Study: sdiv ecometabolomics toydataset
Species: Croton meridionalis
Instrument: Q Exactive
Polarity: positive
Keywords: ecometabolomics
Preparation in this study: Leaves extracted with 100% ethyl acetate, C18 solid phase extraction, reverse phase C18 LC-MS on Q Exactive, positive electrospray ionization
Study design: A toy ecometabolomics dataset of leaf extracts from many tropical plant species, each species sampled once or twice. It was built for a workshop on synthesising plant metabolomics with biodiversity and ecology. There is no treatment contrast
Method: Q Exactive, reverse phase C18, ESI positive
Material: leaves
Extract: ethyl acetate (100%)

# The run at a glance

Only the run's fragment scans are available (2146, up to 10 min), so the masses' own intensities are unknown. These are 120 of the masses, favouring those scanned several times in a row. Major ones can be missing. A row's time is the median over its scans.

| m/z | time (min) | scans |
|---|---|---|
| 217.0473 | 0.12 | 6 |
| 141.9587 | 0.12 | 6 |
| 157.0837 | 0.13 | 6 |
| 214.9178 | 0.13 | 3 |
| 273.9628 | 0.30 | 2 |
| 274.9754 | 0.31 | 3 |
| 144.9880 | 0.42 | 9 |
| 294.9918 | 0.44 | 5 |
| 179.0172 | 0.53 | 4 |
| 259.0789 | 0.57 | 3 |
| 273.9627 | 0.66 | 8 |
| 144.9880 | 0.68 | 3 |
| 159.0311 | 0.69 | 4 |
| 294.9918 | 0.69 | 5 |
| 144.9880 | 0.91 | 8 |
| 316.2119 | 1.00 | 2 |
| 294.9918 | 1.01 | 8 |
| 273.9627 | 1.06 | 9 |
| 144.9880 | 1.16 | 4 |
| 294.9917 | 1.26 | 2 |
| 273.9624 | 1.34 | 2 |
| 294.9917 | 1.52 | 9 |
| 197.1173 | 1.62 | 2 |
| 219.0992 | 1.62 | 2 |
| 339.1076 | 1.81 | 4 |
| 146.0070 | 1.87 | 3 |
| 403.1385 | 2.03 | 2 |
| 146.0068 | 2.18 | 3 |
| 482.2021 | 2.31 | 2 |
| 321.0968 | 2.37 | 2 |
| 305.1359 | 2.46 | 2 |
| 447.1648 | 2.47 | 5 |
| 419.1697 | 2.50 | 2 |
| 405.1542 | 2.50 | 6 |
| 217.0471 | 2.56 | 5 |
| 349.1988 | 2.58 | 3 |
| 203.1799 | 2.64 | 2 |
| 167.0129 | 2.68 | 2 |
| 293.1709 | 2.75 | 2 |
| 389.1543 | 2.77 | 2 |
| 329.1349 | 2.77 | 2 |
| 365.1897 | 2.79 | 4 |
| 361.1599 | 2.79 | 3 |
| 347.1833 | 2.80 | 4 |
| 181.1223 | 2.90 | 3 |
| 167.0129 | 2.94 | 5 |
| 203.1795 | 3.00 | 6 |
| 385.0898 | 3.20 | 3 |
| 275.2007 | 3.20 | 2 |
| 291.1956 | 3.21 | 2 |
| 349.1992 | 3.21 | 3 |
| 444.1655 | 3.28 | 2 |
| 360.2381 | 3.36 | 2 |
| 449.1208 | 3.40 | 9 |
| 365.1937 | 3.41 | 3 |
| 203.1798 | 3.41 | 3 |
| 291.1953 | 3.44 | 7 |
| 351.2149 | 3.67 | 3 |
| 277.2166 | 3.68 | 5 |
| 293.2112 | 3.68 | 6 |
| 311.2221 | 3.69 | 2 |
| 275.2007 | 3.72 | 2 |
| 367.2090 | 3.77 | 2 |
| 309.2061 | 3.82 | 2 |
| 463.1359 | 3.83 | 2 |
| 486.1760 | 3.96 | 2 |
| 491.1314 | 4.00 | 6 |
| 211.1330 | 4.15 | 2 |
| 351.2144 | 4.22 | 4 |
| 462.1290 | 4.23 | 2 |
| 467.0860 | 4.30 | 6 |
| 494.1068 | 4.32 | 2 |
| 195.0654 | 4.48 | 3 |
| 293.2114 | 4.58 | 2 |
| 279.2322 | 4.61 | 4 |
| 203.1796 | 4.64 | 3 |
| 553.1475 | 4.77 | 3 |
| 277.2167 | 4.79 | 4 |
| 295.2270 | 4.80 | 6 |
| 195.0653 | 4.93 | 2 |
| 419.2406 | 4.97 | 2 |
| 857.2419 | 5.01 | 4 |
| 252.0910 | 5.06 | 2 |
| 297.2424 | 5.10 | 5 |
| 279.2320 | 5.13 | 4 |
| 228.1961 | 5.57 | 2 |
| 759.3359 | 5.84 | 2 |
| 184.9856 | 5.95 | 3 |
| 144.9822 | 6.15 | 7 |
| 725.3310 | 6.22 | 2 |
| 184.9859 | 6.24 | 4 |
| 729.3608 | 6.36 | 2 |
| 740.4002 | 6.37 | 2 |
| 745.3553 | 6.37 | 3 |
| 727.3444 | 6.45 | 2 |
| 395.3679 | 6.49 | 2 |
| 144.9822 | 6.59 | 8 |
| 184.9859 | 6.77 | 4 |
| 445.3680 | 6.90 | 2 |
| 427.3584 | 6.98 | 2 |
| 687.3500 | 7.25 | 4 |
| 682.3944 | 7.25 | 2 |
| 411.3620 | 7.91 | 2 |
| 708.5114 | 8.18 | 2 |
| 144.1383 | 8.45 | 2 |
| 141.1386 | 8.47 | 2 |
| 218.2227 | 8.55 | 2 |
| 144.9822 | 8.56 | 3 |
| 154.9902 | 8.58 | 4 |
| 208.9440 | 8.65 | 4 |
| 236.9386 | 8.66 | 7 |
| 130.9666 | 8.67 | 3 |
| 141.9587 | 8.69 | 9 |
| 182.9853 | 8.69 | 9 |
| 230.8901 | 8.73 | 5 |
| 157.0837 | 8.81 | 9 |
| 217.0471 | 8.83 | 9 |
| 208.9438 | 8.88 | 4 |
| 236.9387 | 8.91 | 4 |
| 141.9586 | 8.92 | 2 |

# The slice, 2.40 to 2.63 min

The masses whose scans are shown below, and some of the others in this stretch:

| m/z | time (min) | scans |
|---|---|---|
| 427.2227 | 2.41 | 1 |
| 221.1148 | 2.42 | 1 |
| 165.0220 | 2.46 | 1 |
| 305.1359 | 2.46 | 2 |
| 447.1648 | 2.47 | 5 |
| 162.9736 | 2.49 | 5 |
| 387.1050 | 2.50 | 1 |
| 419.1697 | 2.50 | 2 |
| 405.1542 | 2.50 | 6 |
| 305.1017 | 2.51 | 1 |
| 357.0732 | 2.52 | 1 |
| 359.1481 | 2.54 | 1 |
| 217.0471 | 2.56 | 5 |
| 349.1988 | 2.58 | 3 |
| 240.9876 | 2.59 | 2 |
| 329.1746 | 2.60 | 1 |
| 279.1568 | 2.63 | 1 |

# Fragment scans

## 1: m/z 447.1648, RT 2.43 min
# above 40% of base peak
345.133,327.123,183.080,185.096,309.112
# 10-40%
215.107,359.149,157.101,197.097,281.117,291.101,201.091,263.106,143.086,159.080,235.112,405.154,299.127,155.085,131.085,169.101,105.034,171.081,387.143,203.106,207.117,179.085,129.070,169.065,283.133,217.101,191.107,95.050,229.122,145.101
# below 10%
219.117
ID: Losses from the precursor: C2H4O2 to 387.143. Likely formula C23H26O9 ([M+H]+, ion C23H27O9+).

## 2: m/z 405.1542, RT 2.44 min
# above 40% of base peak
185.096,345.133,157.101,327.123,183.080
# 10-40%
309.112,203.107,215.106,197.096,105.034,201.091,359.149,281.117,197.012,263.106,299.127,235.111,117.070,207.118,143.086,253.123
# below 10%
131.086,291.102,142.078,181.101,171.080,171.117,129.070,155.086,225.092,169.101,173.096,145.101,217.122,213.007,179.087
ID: Losses from the precursor: CH2O2 to 359.149, C2H4O2 to 345.133. Likely formula C21H24O8 ([M+H]+, ion C21H25O8+).

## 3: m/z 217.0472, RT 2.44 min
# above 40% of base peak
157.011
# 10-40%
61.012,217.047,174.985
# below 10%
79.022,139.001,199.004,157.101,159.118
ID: The ion is C10H10NaO4+. Another ion of the same compound would help confirm this. Some main peaks are unassigned, so the spectrum may be mixed.

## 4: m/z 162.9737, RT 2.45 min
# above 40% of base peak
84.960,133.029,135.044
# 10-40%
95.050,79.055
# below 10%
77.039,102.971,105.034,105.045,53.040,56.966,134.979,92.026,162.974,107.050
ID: Reads as calcium adduct ion (CaC3H7O3S+).

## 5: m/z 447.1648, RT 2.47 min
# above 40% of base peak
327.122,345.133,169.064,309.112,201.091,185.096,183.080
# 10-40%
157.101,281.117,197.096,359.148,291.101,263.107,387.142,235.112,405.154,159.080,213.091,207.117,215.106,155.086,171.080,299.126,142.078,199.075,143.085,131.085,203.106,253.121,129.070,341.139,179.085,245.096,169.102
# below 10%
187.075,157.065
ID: Losses from the precursor: C2H2O to 405.154. Likely formula C23H26O9 ([M+H]+, ion C23H27O9+).

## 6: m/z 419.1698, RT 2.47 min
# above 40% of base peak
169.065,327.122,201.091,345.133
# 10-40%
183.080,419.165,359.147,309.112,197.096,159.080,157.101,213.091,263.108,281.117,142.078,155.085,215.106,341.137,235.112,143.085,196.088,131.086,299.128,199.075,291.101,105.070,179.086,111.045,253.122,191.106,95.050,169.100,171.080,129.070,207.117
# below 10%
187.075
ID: Assigned ions: 345.133 C19H21O6+, 327.122 C19H19O5+, 309.112 C19H17O4+, 201.091 C13H13O2+, 183.080 C13H11O+, 169.065 C12H9O+. Tentative composition C22H27O8+.

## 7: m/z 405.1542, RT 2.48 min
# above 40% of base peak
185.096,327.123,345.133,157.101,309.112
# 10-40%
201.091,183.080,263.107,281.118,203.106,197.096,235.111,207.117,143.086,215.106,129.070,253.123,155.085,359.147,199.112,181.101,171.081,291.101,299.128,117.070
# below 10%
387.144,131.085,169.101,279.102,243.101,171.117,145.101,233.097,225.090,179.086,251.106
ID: Losses from the precursor: C2H4O2 to 345.133. Likely formula C21H24O8 ([M+H]+, ion C21H25O8+).

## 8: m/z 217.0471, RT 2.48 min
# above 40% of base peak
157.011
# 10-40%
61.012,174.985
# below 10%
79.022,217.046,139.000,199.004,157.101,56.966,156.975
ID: The ion is C10H10NaO4+. Another ion of the same compound would help confirm this. Some main peaks are unassigned, so the spectrum may be mixed.

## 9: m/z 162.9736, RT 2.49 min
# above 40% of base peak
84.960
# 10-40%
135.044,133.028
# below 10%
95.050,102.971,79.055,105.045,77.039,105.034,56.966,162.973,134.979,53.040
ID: Reads as calcium adduct ion (CaC3H7O3S+).

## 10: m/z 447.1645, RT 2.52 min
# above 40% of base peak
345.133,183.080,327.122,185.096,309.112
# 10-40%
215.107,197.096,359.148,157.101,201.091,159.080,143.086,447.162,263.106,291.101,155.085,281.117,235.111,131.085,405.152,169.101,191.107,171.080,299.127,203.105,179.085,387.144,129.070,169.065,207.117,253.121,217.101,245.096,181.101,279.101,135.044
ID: Losses from the precursor: C2H4O2 to 387.144. Low-mass fragments fit 157.101 C12H13+, 155.085 C12H11+, 143.086 C11H11+, 131.085 C10H11+, 129.070 C10H9+. Ranked ion formulas (unconfirmed): C22H24N4NaO5+, score 0.10.

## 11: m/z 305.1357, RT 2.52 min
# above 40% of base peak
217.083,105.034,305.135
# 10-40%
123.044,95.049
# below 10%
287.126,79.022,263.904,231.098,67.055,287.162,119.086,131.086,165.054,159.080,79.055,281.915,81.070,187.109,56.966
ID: Tentative composition C15H22NaO5+. A better scan would help confirm this.

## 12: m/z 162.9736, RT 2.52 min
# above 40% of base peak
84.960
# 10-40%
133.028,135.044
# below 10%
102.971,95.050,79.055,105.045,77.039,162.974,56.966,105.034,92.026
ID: Reads as calcium adduct ion (CaC3H7O3S+).

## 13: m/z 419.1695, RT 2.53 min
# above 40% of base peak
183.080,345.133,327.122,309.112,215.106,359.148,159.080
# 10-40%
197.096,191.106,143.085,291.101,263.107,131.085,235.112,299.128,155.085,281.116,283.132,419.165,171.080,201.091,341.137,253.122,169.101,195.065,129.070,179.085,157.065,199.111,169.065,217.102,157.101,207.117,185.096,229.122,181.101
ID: Losses from the precursor: C2H4O2 to 359.148. Tentative composition C22H27O8+.

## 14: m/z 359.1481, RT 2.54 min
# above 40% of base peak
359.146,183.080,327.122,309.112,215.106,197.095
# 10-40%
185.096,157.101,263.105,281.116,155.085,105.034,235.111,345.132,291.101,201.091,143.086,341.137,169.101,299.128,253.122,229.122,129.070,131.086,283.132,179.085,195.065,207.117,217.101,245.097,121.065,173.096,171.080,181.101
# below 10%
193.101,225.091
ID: Losses from the precursor: CH4O to 327.122, C2H4O2 to 299.128, C6H10O5 to 197.095, C6H12O6 to 179.085. Low-mass fragments fit 157.101 C12H13+, 155.085 C12H11+, 143.086 C11H11+, 131.086 C10H11+, 129.070 C10H9+.

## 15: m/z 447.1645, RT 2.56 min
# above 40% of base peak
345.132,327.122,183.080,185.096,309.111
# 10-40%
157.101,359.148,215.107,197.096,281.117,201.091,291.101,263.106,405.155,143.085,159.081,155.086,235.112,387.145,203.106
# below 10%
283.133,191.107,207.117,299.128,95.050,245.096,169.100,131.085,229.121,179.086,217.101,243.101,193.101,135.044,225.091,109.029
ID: Losses from the precursor: C2H2O to 405.155, C2H4O2 to 387.145. Low-mass fragments fit 157.101 C12H13+, 155.086 C12H11+, 143.085 C11H11+, 131.085 C10H11+, 95.050 C6H7O+. Ranked ion formulas (unconfirmed): C22H24N4NaO5+, score 0.08.

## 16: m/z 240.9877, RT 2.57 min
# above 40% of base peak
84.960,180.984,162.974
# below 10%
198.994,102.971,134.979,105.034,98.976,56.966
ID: Reads as inorganic or metal-containing ion.

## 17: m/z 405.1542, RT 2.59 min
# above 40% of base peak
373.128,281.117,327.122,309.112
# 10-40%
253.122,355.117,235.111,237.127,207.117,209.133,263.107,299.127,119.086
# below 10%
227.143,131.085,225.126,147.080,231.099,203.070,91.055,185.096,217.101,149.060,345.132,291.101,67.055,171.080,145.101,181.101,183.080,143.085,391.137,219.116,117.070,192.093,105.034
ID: Losses from the precursor: CH4O to 373.128. Likely formula C21H24O8 ([M+H]+, ion C21H25O8+).

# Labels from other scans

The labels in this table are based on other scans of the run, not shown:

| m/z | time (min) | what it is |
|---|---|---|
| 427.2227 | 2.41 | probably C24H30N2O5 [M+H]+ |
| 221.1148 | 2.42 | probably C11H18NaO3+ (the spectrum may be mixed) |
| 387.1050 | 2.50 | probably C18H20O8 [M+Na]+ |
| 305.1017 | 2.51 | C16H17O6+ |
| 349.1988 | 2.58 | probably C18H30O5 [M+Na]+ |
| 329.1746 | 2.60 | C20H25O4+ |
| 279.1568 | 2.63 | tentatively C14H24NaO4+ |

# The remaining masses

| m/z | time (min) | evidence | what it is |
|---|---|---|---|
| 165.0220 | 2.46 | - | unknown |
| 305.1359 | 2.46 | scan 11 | tentatively C15H22NaO5+ |
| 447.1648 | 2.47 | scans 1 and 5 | probably C23H26O9 [M+H]+ |
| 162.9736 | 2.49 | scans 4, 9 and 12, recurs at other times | probably a calcium adduct ion (perhaps background, or a peak's tail) |
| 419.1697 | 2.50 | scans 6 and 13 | tentatively C22H27O8+ |
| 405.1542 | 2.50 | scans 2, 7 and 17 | probably C21H24O8 [M+H]+ |
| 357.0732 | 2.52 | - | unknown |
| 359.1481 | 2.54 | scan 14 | unknown |
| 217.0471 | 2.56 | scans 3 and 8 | probably C10H10NaO4+ (the spectrum may be mixed) |
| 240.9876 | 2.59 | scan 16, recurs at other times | probably an inorganic or metal-containing ion (perhaps background, or a peak's tail) |